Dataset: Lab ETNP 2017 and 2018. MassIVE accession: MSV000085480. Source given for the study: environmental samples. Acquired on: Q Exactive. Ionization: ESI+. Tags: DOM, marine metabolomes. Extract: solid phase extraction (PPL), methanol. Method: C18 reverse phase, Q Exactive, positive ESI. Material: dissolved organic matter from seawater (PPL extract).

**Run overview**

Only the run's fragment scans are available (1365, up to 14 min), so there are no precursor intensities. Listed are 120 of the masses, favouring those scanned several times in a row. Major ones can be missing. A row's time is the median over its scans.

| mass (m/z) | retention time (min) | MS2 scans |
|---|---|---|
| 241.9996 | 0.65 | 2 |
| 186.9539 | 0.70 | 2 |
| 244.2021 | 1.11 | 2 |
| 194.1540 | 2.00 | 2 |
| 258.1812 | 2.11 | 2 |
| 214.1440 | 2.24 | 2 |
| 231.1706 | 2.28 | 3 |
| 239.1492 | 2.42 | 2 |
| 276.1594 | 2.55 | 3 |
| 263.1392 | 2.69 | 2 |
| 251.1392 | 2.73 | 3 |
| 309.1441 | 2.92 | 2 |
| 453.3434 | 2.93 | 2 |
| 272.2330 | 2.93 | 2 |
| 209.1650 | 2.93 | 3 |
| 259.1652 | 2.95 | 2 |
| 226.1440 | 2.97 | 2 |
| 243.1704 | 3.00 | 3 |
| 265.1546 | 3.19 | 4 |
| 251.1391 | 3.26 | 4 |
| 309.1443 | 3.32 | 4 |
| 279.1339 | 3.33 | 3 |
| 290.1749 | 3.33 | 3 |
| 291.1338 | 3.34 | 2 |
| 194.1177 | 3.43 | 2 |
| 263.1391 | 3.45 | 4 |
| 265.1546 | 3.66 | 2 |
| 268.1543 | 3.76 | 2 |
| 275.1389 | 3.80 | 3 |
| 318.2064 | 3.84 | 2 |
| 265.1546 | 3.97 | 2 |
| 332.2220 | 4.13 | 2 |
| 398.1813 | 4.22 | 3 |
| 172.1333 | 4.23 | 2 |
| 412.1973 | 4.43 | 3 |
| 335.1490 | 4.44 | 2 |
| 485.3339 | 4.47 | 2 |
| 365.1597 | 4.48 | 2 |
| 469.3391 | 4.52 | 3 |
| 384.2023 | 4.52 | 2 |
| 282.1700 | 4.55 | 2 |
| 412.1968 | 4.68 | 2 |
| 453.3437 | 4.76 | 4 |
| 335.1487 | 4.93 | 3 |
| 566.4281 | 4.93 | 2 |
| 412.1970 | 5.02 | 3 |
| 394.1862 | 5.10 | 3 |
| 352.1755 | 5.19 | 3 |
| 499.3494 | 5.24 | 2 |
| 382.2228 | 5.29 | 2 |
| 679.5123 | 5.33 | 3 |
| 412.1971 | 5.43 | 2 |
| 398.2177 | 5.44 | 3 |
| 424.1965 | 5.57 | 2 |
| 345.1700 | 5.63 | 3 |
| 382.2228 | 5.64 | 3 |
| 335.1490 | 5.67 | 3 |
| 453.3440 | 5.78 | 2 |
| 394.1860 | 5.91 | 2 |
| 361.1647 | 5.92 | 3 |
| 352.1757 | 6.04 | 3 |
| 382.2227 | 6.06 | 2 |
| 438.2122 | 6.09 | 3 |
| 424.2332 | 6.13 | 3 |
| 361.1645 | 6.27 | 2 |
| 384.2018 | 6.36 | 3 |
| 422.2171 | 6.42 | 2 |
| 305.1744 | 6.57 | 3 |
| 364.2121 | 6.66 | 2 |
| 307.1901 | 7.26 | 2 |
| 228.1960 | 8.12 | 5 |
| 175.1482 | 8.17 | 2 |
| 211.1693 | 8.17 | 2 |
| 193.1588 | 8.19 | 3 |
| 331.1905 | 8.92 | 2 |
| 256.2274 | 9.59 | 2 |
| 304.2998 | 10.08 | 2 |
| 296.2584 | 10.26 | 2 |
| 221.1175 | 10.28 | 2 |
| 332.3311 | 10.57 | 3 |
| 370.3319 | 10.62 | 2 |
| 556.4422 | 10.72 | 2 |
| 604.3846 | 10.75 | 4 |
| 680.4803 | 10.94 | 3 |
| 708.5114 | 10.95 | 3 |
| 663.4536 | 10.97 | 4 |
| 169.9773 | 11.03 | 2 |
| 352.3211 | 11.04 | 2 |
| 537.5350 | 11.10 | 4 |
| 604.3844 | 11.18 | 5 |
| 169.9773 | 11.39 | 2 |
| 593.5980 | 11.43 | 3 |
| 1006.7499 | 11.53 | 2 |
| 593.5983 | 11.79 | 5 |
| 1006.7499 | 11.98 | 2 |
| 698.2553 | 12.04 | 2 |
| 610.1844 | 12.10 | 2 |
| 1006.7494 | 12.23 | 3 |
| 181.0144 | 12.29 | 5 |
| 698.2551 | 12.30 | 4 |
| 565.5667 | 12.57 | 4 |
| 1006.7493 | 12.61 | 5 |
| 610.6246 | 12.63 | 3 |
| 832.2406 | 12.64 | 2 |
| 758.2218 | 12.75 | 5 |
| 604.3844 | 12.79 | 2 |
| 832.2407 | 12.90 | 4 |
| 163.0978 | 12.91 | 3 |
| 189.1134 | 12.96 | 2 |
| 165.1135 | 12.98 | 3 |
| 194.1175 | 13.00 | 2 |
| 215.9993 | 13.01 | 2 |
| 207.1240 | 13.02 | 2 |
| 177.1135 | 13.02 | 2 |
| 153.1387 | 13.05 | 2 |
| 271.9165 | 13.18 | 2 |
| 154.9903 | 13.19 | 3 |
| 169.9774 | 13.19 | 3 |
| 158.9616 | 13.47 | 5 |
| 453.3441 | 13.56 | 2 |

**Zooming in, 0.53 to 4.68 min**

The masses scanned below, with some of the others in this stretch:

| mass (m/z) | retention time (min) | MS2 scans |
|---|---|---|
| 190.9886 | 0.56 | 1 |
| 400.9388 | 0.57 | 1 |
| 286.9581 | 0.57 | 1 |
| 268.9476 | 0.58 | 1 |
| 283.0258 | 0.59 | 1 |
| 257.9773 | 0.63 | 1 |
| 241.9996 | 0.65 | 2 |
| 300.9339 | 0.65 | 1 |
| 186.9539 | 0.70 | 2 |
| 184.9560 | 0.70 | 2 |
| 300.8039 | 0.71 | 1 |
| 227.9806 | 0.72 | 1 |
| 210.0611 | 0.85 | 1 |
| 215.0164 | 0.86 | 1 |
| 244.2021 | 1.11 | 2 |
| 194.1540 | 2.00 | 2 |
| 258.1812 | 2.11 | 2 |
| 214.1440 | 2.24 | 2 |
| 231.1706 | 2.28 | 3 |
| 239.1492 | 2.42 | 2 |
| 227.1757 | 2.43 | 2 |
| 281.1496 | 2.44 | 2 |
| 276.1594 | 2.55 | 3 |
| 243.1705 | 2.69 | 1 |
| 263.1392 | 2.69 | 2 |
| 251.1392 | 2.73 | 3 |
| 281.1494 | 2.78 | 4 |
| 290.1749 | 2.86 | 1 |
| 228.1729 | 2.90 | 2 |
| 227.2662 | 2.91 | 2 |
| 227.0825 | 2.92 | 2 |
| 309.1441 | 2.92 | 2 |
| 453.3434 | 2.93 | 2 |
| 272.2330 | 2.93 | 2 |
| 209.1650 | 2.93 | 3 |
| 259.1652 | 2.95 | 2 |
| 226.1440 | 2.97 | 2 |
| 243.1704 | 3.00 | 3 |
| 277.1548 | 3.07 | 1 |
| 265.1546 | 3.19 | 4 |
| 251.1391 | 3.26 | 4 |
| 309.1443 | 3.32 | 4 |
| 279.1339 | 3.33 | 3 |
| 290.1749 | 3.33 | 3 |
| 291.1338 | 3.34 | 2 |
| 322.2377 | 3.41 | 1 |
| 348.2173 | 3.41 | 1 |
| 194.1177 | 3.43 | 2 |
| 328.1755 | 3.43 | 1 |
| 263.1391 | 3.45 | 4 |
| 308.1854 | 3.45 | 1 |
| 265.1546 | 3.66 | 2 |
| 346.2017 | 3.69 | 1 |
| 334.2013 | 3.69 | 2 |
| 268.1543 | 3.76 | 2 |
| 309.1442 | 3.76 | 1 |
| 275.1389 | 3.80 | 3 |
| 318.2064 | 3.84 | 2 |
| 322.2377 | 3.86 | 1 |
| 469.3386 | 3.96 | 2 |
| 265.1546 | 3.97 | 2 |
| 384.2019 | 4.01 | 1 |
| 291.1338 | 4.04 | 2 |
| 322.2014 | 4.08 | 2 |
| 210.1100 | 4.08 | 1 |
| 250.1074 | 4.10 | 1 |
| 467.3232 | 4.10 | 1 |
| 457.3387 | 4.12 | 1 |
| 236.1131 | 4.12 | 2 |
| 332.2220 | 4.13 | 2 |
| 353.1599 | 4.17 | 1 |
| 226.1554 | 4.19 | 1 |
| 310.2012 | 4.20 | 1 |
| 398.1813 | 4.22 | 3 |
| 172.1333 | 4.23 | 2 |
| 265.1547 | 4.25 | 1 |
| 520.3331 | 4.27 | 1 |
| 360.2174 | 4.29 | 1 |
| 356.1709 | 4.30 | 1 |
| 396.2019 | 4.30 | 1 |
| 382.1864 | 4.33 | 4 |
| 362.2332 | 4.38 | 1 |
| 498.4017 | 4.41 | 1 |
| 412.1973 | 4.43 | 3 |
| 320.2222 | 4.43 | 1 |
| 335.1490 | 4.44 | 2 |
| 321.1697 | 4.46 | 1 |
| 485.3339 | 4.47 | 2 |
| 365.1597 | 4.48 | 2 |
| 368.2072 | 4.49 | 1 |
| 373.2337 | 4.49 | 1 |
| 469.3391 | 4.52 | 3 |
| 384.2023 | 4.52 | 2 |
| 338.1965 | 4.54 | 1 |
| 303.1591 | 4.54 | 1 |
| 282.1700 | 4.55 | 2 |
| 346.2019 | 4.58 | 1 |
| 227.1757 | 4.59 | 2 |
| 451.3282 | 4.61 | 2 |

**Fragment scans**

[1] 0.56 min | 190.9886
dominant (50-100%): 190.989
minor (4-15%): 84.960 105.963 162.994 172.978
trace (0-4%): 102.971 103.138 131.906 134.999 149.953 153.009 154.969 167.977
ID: Likely inorganic or metal-containing ion. Estimated probability 0.80.

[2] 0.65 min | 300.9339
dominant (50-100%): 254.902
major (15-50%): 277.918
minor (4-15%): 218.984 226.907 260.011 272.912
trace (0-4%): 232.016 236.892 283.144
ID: Likely inorganic or metal-containing ion. Estimated probability 0.80.

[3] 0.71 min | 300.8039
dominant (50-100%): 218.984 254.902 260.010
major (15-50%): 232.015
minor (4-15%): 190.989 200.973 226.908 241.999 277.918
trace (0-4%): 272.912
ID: Likely inorganic or metal-containing ion. Estimated probability 0.65.

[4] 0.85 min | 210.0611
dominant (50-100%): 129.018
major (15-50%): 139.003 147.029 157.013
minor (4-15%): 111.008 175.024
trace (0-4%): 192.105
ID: Neutral formula C6H8O7 ([M+NH4]+); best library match Citric acid, SMILES O=C(O)CC(O)(CC(=O)O)C(=O)O.
Peak formulas, by exact mass:
  175.024: C6H7O6+ (loss of H2O + NH3)
  157.013: C6H5O5+ (loss of 2 H2O + NH3)
  147.029: C5H7O5+ (loss of CH5NO2)
  129.018: C5H5O4+
  111.008: C5H3O3+

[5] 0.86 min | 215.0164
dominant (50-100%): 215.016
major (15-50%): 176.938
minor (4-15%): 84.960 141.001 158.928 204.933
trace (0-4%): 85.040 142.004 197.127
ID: Comes out with scan 4, and the two masses fit one molecule, C6H8O7, as [M+NH4]+ there and [M+Na]+ here. So this ion is probably C6H8NaO7+.

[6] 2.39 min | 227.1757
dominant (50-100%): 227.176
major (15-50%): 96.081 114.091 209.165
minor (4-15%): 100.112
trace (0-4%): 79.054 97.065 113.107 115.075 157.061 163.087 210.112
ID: The ion is C12H23N2O2+. Estimated probability 0.99.
Peak formulas, by exact mass:
  227.176: precursor
  209.165: C12H21N2O+ (loss of H2O)
  114.091: C6H12NO+
  113.107: C6H13N2+
  100.112: C6H14N+
  96.081: C6H10N+
  79.054: C6H7+

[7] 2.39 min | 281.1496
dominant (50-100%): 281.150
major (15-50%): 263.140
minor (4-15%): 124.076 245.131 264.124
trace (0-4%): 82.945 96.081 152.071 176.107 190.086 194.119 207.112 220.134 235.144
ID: The ion is C14H21N2O4+. Estimated probability 0.96.
Peak formulas, by exact mass:
  281.150: precursor
  264.124: C14H18NO4+ (loss of NH3)
  263.140: C14H19N2O3+ (loss of H2O)
  235.144: C13H19N2O2+ (loss of CH2O2)
  220.134: C13H18NO2+ (loss of CH3NO2)
  207.112: C11H15N2O2+ (loss of C3H6O2)
  190.086: C11H12NO2+ (loss of C3H9NO2)
  176.107: C11H14NO+
  152.071: C8H10NO2+
  124.076: C7H10NO+
  96.081: C6H10N+

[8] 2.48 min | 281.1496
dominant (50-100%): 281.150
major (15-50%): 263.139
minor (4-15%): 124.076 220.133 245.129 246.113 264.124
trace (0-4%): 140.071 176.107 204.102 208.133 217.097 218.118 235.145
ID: The ion is C14H21N2O4+. Estimated probability 0.96.
Peak formulas, by exact mass:
  281.150: precursor
  264.124: C14H18NO4+ (loss of NH3)
  263.139: C14H19N2O3+ (loss of H2O)
  246.113: C14H16NO3+ (loss of H2O + NH3)
  245.129: C14H17N2O2+ (loss of 2 H2O)
  235.145: C13H19N2O2+ (loss of CH2O2)
  220.133: C13H18NO2+ (loss of CH3NO2)
  218.118: C13H16NO2+ (loss of CH5NO2)
  217.097: C12H13N2O2+
  208.133: C12H18NO2+ (loss of C2H3NO2)
  204.102: C12H14NO2+ (loss of C2H7NO2)
  176.107: C11H14NO+
  140.071: C7H10NO2+
  124.076: C7H10NO+

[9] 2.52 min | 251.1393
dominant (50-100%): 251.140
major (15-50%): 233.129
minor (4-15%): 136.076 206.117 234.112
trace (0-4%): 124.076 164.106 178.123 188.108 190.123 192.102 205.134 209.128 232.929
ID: The ion is C13H19N2O3+. Estimated probability 1.00.
Peak formulas, by exact mass:
  251.140: precursor
  234.112: C13H16NO3+ (loss of NH3)
  233.129: C13H17N2O2+ (loss of H2O)
  209.128: C11H17N2O2+ (loss of C2H2O)
  206.117: C12H16NO2+ (loss of CH3NO)
  205.134: C12H17N2O+ (loss of CH2O2)
  192.102: C11H14NO2+ (loss of C2H5NO)
  190.123: C12H16NO+ (loss of CH3NO2)
  188.108: C12H14NO+ (loss of CH5NO2)
  178.123: C11H16NO+ (loss of C2H3NO2)
  164.106: C10H14NO+ (loss of C3H5NO2)
  136.076: C8H10NO+
  124.076: C7H10NO+

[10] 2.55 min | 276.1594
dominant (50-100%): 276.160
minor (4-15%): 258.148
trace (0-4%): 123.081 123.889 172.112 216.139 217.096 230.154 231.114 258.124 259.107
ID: C16H22NO3+; most likely C16H21NO3 as [M+H]+. No structure assigned. Estimated probability 0.71.
Peak formulas, by exact mass:
  276.160: precursor
  258.148: C16H20NO2+ (loss of H2O)
  258.124: C16H18O3+•
  230.154: C15H20NO+ (loss of CH2O2)
  216.139: C14H18NO+ (loss of C2H4O2)
  172.112: C12H14N+
  123.081: C8H11O+
Structure candidates for C16H21NO3 [M+H]+, most likely first:
  Annotine, CC12CC34C5CCCN3CC=CC4(O)C1CC5OC2=O: 0.13
  O=C1CC2=C(CCCN3CCC4=CCC(O)CC423)CO1: 0.08
  Annotinine, CC1CC23C4CCCN2CC2OC2C13C1CC4OC1=O: 0.05
  CC1CC(=O)C23CCCN4CCCC42C(=O)C(O)=C3C1: 0.04
  other: 0.70

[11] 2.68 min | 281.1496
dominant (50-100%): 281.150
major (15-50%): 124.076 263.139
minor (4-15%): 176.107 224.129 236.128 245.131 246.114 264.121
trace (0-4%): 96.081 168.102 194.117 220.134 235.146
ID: The ion is C14H21N2O4+. Estimated probability 0.96.
Peak formulas, by exact mass:
  281.150: precursor
  263.139: C14H19N2O3+ (loss of H2O)
  246.114: C14H16NO3+ (loss of H2O + NH3)
  236.128: C13H18NO3+ (loss of CH3NO)
  224.129: C12H18NO3+ (loss of C2H3NO)
  220.134: C13H18NO2+ (loss of CH3NO2)
  194.117: C11H16NO2+ (loss of C3H5NO2)
  176.107: C11H14NO+
  168.102: C9H14NO2+
  124.076: C7H10NO+
  96.081: C6H10N+

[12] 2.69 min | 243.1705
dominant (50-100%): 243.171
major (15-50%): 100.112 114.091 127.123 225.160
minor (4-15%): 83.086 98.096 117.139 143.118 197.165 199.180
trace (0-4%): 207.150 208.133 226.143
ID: C12H23N2O3+; most likely C12H22N2O3 as [M+H]+. No structure assigned. Estimated probability 0.86.
Peak formulas, by exact mass:
  243.171: precursor
  226.143: C12H20NO3+ (loss of NH3)
  225.160: C12H21N2O2+ (loss of H2O)
  208.133: C12H18NO2+ (loss of H2O + NH3)
  207.150: C12H19N2O+ (loss of 2 H2O)
  199.180: C11H23N2O+ (loss of CO2)
  197.165: C11H21N2O+ (loss of CH2O2)
  143.118: C7H15N2O+
  127.123: C7H15N2+
  117.139: C6H17N2+
  114.091: C6H12NO+
  100.112: C6H14N+
  98.096: C6H12N+
  83.086: C6H11+

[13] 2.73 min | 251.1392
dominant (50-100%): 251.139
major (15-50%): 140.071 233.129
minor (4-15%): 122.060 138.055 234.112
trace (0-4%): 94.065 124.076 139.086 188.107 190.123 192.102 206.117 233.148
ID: C13H19N2O3+; most likely C13H18N2O3 as [M+H]+. No structure assigned. Estimated probability 0.71.
Peak formulas, by exact mass:
  251.139: precursor
  234.112: C13H16NO3+ (loss of NH3)
  233.129: C13H17N2O2+ (loss of H2O)
  206.117: C12H16NO2+ (loss of CH3NO)
  192.102: C11H14NO2+ (loss of C2H5NO)
  190.123: C12H16NO+ (loss of CH3NO2)
  188.107: C12H14NO+ (loss of CH5NO2)
  140.071: C7H10NO2+
  139.086: C7H11N2O+
  138.055: C7H8NO2+
  124.076: C7H10NO+
  122.060: C7H8NO+
  94.065: C6H8N+

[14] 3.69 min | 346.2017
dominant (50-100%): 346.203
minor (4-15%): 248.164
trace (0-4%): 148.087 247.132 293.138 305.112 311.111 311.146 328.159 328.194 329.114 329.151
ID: Tentative composition C20H28NO4+. This scan alone may not settle the call.

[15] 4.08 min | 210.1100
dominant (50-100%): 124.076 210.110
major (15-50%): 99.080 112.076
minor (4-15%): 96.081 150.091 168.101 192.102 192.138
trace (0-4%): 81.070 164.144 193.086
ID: C9H17NNaO3+; most likely C9H17NO3 as [M+Na]+. No structure assigned. This ion alone may not settle the call. Estimated probability 0.87.
Peak formulas, by exact mass:
  210.110: precursor
  168.101: C9H14NO2+
  150.091: C9H12NO+
  124.076: C7H10NO+
  112.076: C6H10NO+ (loss of C3H7NaO2)
  99.080: C6H11O+
  96.081: C6H10N+

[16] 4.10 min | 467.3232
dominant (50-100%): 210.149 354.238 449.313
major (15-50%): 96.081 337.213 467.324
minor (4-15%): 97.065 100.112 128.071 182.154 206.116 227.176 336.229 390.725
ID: C24H43N4O5+; most likely C24H42N4O5 as [M+H]+. No structure assigned. Estimated probability 0.88.
Peak formulas, by exact mass:
  467.324: precursor
  449.313: C24H41N4O4+ (loss of H2O)
  354.238: C18H32N3O4+
  337.213: C18H29N2O4+
  336.229: C18H30N3O3+
  227.176: C12H23N2O2+
  210.149: C12H20NO2+
  206.116: C10H14N4O+•
  182.154: C11H20NO+
  128.071: C6H10NO2+
  100.112: C6H14N+
  97.065: C6H9O+
  96.081: C6H10N+

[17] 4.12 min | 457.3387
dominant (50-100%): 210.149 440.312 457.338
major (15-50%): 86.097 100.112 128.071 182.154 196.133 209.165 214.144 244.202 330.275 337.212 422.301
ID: C23H45N4O5+; most likely C23H44N4O5 as [M+H]+. No structure assigned. Estimated probability 0.87.
Peak formulas, by exact mass:
  457.338: precursor
  440.312: C23H42N3O5+ (loss of NH3)
  422.301: C23H40N3O4+ (loss of H2O + NH3)
  330.275: C17H36N3O3+
  244.202: C12H26N3O2+
  214.144: C11H20NO3+
  210.149: C12H20NO2+
  209.165: C12H21N2O+
  196.133: C11H18NO2+
  182.154: C11H20NO+
  128.071: C6H10NO2+
  100.112: C6H14N+
  86.097: C5H12N+

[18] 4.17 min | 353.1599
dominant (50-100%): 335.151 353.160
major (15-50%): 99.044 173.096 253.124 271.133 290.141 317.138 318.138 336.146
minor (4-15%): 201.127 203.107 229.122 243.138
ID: C18H25O7+; most likely C18H24O7 as [M+H]+. No structure assigned. Estimated probability 0.91.
Peak formulas, by exact mass:
  353.160: precursor
  317.138: C18H21O5+ (loss of 2 H2O)
  271.133: C17H19O3+
  253.124: C17H17O2+
  243.138: C16H19O2+
  229.122: C15H17O2+
  203.107: C13H15O2+
  201.127: C14H17O+
  173.096: C12H13O+
  99.044: C5H7O2+

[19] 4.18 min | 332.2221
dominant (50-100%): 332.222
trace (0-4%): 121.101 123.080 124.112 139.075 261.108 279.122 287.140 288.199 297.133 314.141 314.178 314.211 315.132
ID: Tentative composition C20H30NO3+. This scan alone may not settle the call.

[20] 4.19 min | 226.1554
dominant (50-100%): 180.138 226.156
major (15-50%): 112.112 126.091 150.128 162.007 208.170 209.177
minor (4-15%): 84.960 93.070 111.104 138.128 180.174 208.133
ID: Small ions: 150.128 C10H16N+, 138.128 C9H16N+, 112.112 C7H14N+, 93.070 C7H9+. Formula: undetermined. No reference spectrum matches.

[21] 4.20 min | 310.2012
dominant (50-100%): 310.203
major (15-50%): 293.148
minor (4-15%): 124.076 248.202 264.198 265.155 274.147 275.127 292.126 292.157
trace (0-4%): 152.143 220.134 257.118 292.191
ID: Tentative composition C17H28NO4+.

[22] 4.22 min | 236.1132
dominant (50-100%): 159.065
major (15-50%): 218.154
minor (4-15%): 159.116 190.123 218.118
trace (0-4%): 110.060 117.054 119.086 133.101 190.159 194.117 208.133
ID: Likely triacetin, CC(=O)OCC(COC(C)=O)OC(C)=O (C9H14O6, [M+NH4]+). Estimated probability 0.79.
Peak formulas, by exact mass:
  159.065: C7H11O4+ (loss of C2H7NO2)
Structure candidates for C9H14O6 [M+NH4]+, most likely first:
  triacetin, CC(=O)OCC(COC(C)=O)OC(C)=O: 0.79
  1,1-diacetyloxypropan-2-yl acetate, CC(=O)OC(C)C(OC(C)=O)OC(C)=O: 0.04
  other: 0.17

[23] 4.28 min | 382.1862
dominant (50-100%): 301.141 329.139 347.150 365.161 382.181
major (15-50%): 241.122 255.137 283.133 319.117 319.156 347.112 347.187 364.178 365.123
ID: Precursor loses H2O + NH3 to 347.150. Formula candidates: C19H28NO7+ 0.87. If C19H28NO7+: assigned product ions: 365.161 C19H25O7+, 347.150 C19H23O6+, 329.139 C19H21O5+, 319.156 C18H23O5+, 319.117 C17H19O6+, 283.133 C18H19O3+, 255.137 C17H19O2+, 241.122 C16H17O2+. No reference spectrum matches.

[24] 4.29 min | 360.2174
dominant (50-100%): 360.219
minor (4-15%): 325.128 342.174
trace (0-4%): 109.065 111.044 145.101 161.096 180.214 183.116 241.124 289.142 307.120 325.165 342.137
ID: Small ions: 145.101 C11H13+, 111.044 C6H7O2+, 109.065 C7H9O+. Formula: undetermined. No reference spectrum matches.

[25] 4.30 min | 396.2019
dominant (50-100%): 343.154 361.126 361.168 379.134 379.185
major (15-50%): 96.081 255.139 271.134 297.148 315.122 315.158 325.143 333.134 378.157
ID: The ion is C20H30NO7+.

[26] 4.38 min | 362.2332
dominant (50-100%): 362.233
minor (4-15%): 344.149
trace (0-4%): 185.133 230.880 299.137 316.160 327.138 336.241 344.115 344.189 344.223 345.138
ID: Tentative composition C21H32NO4+.

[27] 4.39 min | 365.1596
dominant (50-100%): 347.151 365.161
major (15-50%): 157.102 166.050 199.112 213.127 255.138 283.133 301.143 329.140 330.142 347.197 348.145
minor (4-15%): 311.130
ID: C19H25O7+; most likely C19H24O7 as [M+H]+. No structure assigned. Estimated probability 0.82.
Peak formulas, by exact mass:
  365.161: precursor
  329.140: C19H21O5+ (loss of 2 H2O)
  301.143: C18H21O4+ (loss of CH2O2 + H2O)
  283.133: C18H19O3+
  255.138: C17H19O2+
  213.127: C15H17O+
  199.112: C14H15O+
  157.102: C12H13+
Structure candidates for C19H24O7 [M+H]+, most likely first:
  6alpha-hydroxyeurycomalactone, CC1=CC(=O)C(O)C2(C)C1C(O)C(=O)C1(C)C3C(=O)OC(C3C)C(O)C12: 0.29
  CC1C2OC(=O)C1C1(C)C(=O)C=C3C4(C)OC4C(O)C(O)C3(C)C1C2O: 0.09
  other: 0.62

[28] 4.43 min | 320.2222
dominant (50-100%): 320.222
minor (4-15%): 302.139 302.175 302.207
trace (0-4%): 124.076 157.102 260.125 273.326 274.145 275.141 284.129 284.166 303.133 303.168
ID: Tentative composition C19H30NO3+.

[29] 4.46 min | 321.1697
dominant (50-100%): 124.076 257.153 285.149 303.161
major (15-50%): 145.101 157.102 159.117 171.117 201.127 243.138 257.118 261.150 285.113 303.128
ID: Precursor loses 2 H2O to 285.149, CH2O2 + H2O to 257.153, C6H10O5 to 159.117. Small ions: 171.117 C13H15+, 159.117 C12H15+, 157.102 C12H13+, 145.101 C11H13+, 124.076 C7H10NO+. Formula: undetermined. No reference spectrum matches.

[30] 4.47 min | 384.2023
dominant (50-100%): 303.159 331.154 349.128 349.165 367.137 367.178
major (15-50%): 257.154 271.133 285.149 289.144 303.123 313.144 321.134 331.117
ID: C19H30NO7+; most likely C19H26O7 as [M+NH4]+. No structure assigned. Estimated probability 0.97.
Peak formulas, by exact mass:
  349.165: C19H25O6+ (loss of H2O + NH3)
  331.154: C19H23O5+ (loss of 2 H2O + NH3)
  321.134: C17H21O6+
  313.144: C19H21O4+
  303.159: C18H23O4+
  303.123: C17H19O5+
  289.144: C17H21O4+
  285.149: C18H21O3+
  271.133: C17H19O3+
  257.154: C17H21O2+

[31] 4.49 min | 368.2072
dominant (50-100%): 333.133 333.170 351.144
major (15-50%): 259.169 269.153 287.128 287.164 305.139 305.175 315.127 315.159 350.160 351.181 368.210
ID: C19H30NO6+; most likely C19H26O6 as [M+NH4]+. No structure assigned. Estimated probability 0.92.
Peak formulas, by exact mass:
  368.210: precursor
  351.181: C19H27O6+ (loss of NH3)
  333.170: C19H25O5+ (loss of H2O + NH3)
  315.159: C19H23O4+ (loss of 2 H2O + NH3)
  305.175: C18H25O4+ (loss of CH5NO2)
  305.139: C17H21O5+
  287.164: C18H23O3+
  287.128: C17H19O4+
  269.153: C18H21O2+
  259.169: C17H23O2+

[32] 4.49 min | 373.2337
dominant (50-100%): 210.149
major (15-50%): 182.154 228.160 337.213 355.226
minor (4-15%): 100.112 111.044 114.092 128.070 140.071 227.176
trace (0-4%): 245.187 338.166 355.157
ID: Tentatively O=C(O)CCCCC(=O)NCCCCCCNC(=O)CCCCC(=O)O or a related isomer (C18H32N2O6, [M+H]+). Estimated probability 0.51.
Peak formulas, by exact mass:
  337.213: C18H29N2O4+ (loss of 2 H2O)
  228.160: C12H22NO3+
  227.176: C12H23N2O2+
  210.149: C12H20NO2+
  182.154: C11H20NO+
  140.071: C7H10NO2+
  128.070: C6H10NO2+
  114.092: C6H12NO+
  111.044: C6H7O2+
  100.112: C6H14N+
Structure candidates for C18H32N2O6 [M+H]+, most likely first:
  O=C(O)CCCCC(=O)NCCCCCCNC(=O)CCCCC(=O)O: 0.25
  other: 0.75

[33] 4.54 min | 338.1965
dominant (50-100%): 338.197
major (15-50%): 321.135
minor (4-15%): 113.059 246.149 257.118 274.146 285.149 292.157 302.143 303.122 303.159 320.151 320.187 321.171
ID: The ion is C18H28NO5+.

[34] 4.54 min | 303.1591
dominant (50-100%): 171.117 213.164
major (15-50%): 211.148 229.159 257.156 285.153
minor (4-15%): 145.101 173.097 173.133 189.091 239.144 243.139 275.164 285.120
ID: Precursor loses CO to 275.164, CH2O2 + H2O to 239.144, C2H2O3 to 229.159, C5H8O4 to 171.117. Small ions: 173.133 C13H17+, 171.117 C13H15+, 145.101 C11H13+. Formula: undetermined. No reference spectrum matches.

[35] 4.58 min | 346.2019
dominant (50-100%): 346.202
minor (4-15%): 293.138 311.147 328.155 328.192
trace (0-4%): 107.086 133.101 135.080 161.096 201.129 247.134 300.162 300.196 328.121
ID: Tentative composition C20H28NO4+.

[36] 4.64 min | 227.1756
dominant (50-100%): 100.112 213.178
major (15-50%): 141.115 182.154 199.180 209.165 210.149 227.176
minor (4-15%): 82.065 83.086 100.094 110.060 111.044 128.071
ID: [M+H]+ of C12H22N2O2; best candidate, uncertain: 1,8-diazacyclotetradecane-2,7-dione, O=C1CCCCC(=O)NCCCCCCN1. Estimated probability 0.56.
Peak formulas, by exact mass:
  227.176: precursor
  210.149: C12H20NO2+ (loss of NH3)
  209.165: C12H21N2O+ (loss of H2O)
  199.180: C11H23N2O+ (loss of CO)
  182.154: C11H20NO+ (loss of CH3NO)
  128.071: C6H10NO2+ (loss of C6H13N)
  111.044: C6H7O2+
  110.060: C6H8NO+
  100.112: C6H14N+
  83.086: C6H11+
  82.065: C5H8N+
Structure candidates for C12H22N2O2 [M+H]+, most likely first:
  1,8-diazacyclotetradecane-2,7-dione, O=C1CCCCC(=O)NCCCCCCN1: 0.56
  other: 0.44

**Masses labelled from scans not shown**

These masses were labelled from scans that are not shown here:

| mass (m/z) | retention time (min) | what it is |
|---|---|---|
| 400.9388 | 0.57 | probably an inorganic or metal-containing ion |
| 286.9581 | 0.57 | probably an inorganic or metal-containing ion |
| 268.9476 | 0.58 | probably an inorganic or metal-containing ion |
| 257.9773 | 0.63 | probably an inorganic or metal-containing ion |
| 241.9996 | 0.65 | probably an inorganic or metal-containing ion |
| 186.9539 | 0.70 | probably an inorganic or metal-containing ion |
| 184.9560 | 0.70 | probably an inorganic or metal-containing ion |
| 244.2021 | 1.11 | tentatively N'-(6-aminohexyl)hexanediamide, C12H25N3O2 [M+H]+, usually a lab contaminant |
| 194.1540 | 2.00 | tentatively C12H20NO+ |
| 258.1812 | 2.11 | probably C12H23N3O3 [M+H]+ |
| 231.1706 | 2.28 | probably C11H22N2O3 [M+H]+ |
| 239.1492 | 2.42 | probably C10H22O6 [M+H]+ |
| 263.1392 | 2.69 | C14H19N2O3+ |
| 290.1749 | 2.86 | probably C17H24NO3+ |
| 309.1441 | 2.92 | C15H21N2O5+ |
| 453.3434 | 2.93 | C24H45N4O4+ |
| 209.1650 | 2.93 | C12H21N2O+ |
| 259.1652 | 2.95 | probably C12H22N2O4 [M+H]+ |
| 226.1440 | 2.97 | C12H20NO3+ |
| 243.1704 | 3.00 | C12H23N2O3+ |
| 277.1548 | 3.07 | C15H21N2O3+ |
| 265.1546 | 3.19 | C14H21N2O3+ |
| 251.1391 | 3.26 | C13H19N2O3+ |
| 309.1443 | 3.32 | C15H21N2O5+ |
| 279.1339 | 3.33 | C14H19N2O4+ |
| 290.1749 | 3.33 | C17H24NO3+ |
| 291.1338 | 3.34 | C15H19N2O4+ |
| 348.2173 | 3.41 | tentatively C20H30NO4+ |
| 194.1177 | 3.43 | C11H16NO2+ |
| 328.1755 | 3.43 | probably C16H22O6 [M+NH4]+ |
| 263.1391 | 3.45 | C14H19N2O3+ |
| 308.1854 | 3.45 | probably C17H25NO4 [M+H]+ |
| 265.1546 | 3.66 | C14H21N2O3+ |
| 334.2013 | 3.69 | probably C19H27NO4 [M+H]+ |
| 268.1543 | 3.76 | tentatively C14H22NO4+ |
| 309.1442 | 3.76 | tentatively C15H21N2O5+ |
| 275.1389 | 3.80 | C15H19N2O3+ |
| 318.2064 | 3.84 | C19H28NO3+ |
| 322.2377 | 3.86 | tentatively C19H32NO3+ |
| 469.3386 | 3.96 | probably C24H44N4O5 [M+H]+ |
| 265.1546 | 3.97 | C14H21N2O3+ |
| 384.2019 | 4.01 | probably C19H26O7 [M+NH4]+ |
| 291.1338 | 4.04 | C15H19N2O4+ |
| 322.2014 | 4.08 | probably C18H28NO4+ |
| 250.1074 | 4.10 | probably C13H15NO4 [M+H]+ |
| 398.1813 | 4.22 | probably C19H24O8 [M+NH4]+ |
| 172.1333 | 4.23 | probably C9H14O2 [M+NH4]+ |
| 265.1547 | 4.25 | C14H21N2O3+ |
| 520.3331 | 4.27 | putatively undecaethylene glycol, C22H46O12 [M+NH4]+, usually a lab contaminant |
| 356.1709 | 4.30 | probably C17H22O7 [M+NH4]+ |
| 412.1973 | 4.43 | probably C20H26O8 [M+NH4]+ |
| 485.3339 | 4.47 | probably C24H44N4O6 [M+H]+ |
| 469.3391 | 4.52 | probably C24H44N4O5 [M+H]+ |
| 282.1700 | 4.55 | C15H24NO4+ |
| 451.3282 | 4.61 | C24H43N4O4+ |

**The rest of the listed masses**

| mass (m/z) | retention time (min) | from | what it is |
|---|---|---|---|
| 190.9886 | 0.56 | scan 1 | probably an inorganic or metal-containing ion |
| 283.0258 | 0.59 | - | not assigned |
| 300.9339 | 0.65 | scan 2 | probably an inorganic or metal-containing ion |
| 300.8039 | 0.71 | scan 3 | probably an inorganic or metal-containing ion |
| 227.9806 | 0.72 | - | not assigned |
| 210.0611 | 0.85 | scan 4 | putatively Citric acid, C6H8O7 [M+NH4]+ |
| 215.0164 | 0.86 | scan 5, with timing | probably [M+Na]+ of the molecule that gives 210.0611 (putatively Citric acid) |
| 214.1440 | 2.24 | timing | probably [M+H-NH3]+ of the molecule that gives 231.1706 (C11H22N2O3) |
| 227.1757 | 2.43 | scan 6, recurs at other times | C12H23N2O2+ (perhaps background, or a peak's tail) |
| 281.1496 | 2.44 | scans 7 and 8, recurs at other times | C14H21N2O4+ (perhaps background, or a peak's tail) |
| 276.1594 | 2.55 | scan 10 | probably C16H21NO3 [M+H]+ |
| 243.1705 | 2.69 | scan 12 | probably C12H22N2O3 [M+H]+ |
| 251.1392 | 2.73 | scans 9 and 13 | probably C13H18N2O3 [M+H]+ |
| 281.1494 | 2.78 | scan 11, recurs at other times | C14H21N2O4+ (perhaps background, or a peak's tail) |
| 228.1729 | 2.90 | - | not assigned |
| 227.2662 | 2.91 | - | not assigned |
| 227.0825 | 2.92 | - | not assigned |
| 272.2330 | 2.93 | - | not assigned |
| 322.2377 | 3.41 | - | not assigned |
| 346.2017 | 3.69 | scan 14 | tentatively C20H28NO4+ |
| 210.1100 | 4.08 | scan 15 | probably C9H17NO3 [M+Na]+ |
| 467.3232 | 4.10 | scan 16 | probably C24H42N4O5 [M+H]+ |
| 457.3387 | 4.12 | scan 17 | probably C23H44N4O5 [M+H]+ |
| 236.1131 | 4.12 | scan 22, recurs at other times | likely triacetin, C9H14O6 [M+NH4]+ (perhaps background, or a peak's tail) |
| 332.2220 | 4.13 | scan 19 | tentatively C20H30NO3+ |
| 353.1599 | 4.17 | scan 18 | probably C18H24O7 [M+H]+ |
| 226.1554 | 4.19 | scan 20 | not assigned |
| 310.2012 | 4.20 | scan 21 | tentatively C17H28NO4+ |
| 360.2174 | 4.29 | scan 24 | not assigned |
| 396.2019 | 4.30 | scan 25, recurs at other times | probably C20H30NO7+ (perhaps background, or a peak's tail) |
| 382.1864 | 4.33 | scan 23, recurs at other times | not assigned (perhaps background, or a peak's tail) |
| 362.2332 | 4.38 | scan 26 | tentatively C21H32NO4+ |
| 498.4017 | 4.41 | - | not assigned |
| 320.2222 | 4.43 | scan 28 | tentatively C19H30NO3+ |
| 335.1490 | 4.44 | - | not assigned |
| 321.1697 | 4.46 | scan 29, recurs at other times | not assigned (perhaps background, or a peak's tail) |
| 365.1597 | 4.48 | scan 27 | probably C19H24O7 [M+H]+ |
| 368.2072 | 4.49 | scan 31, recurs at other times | probably C19H26O6 [M+NH4]+ (perhaps background, or a peak's tail) |
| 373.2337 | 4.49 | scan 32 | tentatively O=C(O)CCCCC(=O)NCCCCCCNC(=O)CCCCC(=O)O or an isomer, C18H32N2O6 [M+H]+, usually a lab contaminant |
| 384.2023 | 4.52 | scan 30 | probably C19H26O7 [M+NH4]+ |
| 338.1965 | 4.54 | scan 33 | probably C18H28NO5+ |
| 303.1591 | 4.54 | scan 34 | not assigned |
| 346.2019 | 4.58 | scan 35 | tentatively C20H28NO4+ |
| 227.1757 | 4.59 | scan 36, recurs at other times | tentatively 1,8-diazacyclotetradecane-2,7-dione, C12H22N2O2 [M+H]+, usually a lab contaminant (perhaps background, or a peak's tail) |

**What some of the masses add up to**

- At 0.85 min, 2 masses probably come from one molecule, putatively Citric acid (C6H8O7): 210.0611 [M+NH4]+ and 215.0164 [M+Na]+.
- At 2.28 min, 2 masses probably come from one molecule, C11H22N2O3: 231.1706 [M+H]+ and 214.1440 [M+H-NH3]+.